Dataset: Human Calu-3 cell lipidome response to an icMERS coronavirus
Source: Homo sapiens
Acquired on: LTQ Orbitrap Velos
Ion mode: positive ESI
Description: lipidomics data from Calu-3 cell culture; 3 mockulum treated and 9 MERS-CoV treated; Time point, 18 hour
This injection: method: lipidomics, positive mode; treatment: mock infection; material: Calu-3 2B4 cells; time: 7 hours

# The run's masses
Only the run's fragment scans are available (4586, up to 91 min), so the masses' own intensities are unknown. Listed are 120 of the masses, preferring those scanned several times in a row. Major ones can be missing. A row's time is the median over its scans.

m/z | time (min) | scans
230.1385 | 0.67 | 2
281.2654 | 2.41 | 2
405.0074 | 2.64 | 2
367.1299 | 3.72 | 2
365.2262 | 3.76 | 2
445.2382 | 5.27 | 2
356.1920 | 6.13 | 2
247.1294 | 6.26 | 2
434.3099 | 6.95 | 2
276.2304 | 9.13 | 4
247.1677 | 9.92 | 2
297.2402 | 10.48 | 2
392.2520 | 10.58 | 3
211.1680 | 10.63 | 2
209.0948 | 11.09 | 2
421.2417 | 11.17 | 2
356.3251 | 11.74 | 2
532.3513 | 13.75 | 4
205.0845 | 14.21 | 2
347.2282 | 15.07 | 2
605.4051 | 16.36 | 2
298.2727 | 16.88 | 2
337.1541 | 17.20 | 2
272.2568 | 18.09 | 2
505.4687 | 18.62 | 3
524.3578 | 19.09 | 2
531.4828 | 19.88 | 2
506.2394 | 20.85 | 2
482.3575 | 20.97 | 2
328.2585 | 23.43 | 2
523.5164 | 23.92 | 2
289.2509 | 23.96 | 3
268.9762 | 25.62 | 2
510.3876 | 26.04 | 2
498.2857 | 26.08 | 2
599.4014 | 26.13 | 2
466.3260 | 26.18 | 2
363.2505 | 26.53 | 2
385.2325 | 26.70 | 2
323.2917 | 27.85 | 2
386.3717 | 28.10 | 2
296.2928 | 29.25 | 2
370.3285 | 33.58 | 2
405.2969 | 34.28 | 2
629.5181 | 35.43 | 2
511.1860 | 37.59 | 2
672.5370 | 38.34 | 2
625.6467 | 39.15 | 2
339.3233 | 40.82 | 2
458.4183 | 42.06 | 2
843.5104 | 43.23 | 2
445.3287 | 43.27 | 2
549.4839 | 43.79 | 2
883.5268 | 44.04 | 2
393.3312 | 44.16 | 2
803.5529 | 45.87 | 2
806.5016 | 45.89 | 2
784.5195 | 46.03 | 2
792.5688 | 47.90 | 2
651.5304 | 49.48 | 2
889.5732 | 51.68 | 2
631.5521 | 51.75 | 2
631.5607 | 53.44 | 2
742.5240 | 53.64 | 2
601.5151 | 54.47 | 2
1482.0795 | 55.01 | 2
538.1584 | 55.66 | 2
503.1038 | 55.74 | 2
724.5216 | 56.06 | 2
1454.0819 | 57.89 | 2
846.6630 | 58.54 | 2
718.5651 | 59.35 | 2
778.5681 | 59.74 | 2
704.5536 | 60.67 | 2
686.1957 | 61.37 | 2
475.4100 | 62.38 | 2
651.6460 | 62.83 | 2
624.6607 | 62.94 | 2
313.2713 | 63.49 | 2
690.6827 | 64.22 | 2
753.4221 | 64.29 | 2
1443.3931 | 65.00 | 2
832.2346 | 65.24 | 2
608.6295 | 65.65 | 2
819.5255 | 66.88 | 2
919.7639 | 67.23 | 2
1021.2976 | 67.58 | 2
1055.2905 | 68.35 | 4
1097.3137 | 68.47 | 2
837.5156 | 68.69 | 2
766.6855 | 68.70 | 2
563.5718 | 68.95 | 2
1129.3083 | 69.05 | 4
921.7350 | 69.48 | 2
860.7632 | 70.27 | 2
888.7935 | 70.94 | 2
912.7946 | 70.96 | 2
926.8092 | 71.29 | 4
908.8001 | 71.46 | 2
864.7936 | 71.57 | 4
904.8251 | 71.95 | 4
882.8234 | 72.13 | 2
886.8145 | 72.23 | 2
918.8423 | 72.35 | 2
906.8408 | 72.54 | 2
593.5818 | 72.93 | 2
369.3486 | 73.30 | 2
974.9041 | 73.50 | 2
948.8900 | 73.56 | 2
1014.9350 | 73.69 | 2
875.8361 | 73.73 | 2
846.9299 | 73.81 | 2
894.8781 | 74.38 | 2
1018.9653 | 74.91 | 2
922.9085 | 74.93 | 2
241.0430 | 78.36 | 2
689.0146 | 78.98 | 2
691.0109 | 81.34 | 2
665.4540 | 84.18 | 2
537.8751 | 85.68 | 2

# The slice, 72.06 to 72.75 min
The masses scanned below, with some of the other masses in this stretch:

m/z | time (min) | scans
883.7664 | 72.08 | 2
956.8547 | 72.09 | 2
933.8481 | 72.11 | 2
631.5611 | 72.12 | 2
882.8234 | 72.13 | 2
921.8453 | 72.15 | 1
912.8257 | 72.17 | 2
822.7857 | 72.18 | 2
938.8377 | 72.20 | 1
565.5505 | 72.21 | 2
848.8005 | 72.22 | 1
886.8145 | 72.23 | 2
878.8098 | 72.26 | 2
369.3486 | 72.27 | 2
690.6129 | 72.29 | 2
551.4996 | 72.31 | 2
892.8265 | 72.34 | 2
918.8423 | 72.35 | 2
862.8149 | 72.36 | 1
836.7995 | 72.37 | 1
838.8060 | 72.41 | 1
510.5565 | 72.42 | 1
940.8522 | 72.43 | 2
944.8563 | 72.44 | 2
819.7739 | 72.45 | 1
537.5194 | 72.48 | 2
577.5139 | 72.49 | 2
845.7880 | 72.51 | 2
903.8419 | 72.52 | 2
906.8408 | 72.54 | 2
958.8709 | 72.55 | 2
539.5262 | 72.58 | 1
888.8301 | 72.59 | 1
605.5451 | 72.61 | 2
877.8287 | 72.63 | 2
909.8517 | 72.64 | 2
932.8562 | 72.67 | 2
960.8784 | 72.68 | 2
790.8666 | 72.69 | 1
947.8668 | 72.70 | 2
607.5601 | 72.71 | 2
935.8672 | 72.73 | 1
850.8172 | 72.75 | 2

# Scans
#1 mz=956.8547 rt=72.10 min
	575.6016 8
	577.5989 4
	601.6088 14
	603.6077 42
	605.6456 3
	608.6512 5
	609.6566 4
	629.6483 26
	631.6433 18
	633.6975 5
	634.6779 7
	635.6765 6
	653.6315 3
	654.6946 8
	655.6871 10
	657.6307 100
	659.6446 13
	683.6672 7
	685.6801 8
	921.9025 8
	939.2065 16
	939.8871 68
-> Ion formula probably C61H114NO6+.

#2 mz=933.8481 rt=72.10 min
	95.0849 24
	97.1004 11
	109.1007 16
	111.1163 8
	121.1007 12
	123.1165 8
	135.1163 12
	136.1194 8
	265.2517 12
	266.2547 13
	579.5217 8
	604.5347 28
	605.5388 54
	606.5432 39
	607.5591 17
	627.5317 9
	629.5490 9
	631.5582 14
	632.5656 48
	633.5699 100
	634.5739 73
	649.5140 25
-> By mass alone: 135.1163 C10H15+, 123.1165 C9H15+, 121.1007 C9H13+, 111.1163 C8H15+, 109.1007 C8H13+, 97.1004 C7H13+, 95.0849 C7H11+.

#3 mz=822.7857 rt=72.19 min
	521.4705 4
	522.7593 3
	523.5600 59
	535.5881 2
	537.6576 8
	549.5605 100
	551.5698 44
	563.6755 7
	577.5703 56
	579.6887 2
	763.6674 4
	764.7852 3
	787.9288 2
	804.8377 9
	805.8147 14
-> Ion formula probably C52H104NO5+. Some main peaks are unassigned, so the spectrum may be mixed.

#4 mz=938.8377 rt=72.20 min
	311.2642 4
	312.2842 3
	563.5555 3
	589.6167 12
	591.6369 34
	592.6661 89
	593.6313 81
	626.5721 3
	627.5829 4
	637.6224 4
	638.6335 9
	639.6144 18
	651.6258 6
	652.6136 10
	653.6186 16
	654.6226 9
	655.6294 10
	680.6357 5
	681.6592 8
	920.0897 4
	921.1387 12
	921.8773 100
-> Ion formula probably C61H110NO5+. What was isolated is the M+2 isotope of that ion.

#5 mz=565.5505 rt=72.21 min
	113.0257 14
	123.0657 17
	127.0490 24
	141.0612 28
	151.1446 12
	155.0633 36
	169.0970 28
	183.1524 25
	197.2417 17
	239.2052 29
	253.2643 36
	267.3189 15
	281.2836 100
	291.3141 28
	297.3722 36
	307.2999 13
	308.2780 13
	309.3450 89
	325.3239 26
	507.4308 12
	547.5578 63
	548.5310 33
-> Ion formula probably C37H73O3+.

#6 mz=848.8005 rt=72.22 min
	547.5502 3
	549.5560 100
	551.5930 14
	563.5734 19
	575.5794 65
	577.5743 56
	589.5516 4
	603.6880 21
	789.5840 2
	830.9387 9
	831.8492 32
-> Ion formula probably C54H106NO5+. A better scan would help confirm this.

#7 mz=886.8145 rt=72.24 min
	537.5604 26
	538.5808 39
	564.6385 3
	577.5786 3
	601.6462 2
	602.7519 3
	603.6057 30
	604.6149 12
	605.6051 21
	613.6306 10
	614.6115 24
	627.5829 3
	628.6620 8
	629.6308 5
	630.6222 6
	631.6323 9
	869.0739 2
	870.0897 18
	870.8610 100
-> Ion formula probably C57H108NO5+. A better scan would help confirm this.

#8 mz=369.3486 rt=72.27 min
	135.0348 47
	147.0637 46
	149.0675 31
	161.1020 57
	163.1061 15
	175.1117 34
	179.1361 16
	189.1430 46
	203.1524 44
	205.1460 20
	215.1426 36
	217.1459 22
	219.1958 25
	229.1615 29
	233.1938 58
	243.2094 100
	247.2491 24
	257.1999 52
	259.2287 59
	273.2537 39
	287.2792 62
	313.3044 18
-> Ion formula probably C27H45+. Some main peaks are unassigned, so the spectrum may be mixed.

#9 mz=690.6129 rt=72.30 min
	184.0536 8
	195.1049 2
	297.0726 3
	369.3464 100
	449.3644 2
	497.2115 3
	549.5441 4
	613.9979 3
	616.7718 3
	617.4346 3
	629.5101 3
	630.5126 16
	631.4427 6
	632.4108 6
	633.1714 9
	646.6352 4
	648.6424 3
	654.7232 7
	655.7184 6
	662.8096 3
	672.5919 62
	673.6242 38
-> Ion formula probably C47H80NO2+.

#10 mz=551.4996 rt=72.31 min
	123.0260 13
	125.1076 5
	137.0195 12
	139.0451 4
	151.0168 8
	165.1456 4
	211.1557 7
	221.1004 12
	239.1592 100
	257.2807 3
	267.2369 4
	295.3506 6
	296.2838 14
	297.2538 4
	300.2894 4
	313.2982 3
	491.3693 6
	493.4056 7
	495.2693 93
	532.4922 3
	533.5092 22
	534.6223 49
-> Ion formula C35H67O4+; adduct and structure open. A better scan would help confirm this.

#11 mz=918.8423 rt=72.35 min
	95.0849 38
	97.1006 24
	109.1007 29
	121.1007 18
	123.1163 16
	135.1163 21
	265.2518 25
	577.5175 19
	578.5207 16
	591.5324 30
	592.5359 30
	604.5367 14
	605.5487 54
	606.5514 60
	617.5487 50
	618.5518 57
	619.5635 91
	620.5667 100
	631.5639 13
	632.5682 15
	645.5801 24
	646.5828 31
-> [M+NH4]+ of TG 55:2, C58H108O6 (rule-based lipid annotation).
Annotated peaks:
  645.5801: C42H77O4+
  631.5639: C41H75O4+
  619.5635: C40H75O4+
  617.5487: C40H73O4+
  605.5487: C39H73O4+
  591.5324: C38H71O4+
  577.5175: C37H69O4+
  265.2518: C18H33O+
  135.1163: C10H15+
  123.1163: C9H15+
  121.1007: C9H13+
  109.1007: C8H13+
  97.1006: C7H13+
  95.0849: C7H11+

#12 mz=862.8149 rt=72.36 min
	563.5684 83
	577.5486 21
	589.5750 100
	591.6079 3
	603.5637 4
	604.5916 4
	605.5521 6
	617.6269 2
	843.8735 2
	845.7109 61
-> Ion formula probably C55H108NO5+.

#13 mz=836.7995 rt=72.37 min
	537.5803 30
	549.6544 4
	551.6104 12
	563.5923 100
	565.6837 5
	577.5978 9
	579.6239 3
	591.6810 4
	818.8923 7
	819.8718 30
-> Ion formula probably C53H106NO5+.

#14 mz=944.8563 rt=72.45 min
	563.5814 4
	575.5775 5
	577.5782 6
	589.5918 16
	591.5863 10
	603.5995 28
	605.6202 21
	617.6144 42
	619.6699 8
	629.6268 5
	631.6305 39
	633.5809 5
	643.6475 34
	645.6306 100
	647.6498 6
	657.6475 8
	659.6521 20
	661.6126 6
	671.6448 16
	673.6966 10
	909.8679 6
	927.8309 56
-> Ion formula probably C60H114NO6+.

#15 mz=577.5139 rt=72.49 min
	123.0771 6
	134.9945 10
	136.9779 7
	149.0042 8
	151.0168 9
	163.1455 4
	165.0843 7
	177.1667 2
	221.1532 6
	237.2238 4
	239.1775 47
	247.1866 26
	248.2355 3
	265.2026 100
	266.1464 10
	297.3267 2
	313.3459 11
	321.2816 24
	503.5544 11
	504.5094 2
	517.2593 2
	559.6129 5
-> Ion formula C37H69O4+; adduct and structure open. A better scan would help confirm this.

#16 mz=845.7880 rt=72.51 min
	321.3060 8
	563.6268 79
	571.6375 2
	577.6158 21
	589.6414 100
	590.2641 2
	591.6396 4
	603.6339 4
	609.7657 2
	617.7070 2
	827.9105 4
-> Ion formula probably C55H105O5+. A better scan would help confirm this. Some main peaks are unassigned, so the spectrum may be mixed.

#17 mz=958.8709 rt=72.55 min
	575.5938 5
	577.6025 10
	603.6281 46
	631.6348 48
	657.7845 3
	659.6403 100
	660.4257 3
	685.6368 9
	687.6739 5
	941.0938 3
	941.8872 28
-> Ion formula probably C61H116NO6+.

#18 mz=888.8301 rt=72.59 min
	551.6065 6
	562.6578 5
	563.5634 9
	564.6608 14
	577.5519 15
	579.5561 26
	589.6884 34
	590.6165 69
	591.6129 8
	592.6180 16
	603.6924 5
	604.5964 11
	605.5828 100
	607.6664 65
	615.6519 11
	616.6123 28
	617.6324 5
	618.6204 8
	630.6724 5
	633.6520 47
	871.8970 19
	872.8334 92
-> Ion formula probably C57H110NO5+.

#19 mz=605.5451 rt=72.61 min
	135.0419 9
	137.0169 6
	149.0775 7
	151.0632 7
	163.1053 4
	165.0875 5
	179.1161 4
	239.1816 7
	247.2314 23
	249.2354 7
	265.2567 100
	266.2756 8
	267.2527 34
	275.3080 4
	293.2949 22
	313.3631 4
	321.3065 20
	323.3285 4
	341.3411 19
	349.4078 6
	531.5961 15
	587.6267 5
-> Ion formula C39H73O4+; adduct and structure open. A better scan would help confirm this.

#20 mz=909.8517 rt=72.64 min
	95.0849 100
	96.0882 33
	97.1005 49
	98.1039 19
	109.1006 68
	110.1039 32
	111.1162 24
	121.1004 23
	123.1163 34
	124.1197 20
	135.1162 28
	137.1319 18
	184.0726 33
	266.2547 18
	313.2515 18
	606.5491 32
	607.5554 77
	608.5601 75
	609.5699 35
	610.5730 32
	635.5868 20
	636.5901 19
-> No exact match. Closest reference: TG 52:0 ([M+NH4]+ 880.8328), shifted by +29.0265 (+CH3N). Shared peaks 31, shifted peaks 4. Formula C56H109NO6, [M+NH4]+. The formula is firmer than the structure.
Annotated peaks:
  137.1319: C10H17+
  135.1162: C10H15+
  123.1163: C9H15+
  121.1004: C9H13+
  111.1162: C8H15+
  109.1006: C8H13+
  97.1005: C7H13+
  95.0849: C7H11+

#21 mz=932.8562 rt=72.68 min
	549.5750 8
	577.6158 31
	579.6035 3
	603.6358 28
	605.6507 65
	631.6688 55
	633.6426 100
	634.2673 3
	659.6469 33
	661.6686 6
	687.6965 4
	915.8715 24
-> Ion formula probably C59H114NO6+.

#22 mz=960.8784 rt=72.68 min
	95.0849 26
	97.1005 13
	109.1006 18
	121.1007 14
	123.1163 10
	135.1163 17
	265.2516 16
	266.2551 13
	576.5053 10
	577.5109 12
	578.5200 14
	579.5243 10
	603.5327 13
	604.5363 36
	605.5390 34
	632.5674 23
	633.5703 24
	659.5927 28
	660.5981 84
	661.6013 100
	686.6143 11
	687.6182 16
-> Ion formula probably C61H116NO6+. What was isolated is the M+2 isotope of that ion.

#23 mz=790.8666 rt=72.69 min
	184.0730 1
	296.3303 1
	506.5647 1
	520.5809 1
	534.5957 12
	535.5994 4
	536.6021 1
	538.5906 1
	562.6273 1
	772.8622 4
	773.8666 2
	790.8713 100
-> [M+H]+ of C54H111NO; a weak lead is N,N-dioctadecyloctadecan-1-amine oxide, CCCCCCCCCCCCCCCCCC[N+]([O-])(CCCCCCCCCCCCCCCCCC)CCCCCCCCCCCCCCCCCC or something close to it.
Annotated peaks:
  790.8713: precursor
  772.8622: C54H110N+
  562.6273: C39H80N+
  538.5906: C36H76NO+
  534.5957: C37H76N+
  520.5809: C36H74N+
  506.5647: C35H72N+
  296.3303: C20H42N+

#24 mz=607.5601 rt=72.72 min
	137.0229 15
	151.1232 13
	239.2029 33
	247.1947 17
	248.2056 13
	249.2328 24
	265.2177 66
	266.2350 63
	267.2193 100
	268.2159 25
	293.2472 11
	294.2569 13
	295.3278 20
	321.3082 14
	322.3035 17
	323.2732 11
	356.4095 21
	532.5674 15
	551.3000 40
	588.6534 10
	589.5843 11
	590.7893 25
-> Ion formula probably C39H75O4+. A better scan would help confirm this.

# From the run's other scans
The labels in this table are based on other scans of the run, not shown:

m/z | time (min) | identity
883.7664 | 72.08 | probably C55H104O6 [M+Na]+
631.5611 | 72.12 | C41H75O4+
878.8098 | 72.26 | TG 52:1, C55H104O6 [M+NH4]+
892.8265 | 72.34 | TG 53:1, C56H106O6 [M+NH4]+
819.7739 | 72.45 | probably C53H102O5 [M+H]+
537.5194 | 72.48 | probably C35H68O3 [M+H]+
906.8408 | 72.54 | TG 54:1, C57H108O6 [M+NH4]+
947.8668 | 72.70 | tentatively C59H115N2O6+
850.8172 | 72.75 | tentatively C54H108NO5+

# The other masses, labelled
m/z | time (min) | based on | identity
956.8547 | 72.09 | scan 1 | tentatively C61H114NO6+
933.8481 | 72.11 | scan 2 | no label
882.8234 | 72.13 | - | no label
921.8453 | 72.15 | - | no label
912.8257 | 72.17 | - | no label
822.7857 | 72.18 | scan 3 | tentatively C52H104NO5+ (the spectrum may be mixed)
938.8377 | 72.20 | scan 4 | perhaps an isotope peak of C61H110NO5+
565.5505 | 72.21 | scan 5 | tentatively C37H73O3+
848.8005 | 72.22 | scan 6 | tentatively C54H106NO5+
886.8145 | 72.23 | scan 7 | tentatively C57H108NO5+
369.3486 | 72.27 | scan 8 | tentatively C27H45+ (the spectrum may be mixed)
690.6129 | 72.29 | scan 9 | tentatively C47H80NO2+
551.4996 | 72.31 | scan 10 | probably C35H67O4+
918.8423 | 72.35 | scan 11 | TG 55:2, C58H108O6 [M+NH4]+
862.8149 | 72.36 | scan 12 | tentatively C55H108NO5+
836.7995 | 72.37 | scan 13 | tentatively C53H106NO5+
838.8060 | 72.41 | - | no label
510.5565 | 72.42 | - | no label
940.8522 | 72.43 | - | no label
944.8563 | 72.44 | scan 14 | tentatively C60H114NO6+
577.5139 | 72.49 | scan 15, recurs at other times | probably C37H69O4+ (perhaps background, or a peak's tail)
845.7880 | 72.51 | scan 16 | tentatively C55H105O5+ (the spectrum may be mixed)
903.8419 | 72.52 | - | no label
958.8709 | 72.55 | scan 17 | tentatively C61H116NO6+
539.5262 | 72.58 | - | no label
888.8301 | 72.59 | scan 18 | tentatively C57H110NO5+
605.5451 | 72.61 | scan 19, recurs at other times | probably C39H73O4+ (perhaps background, or a peak's tail)
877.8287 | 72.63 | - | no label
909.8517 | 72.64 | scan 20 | probably C56H109NO6 [M+NH4]+
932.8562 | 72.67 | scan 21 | tentatively C59H114NO6+
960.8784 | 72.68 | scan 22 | perhaps an isotope peak of C61H116NO6+
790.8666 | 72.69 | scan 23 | tentatively N,N-dioctadecyloctadecan-1-amine oxide or an isomer, C54H111NO [M+H]+, usually a lab contaminant
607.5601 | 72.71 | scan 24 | tentatively C39H75O4+
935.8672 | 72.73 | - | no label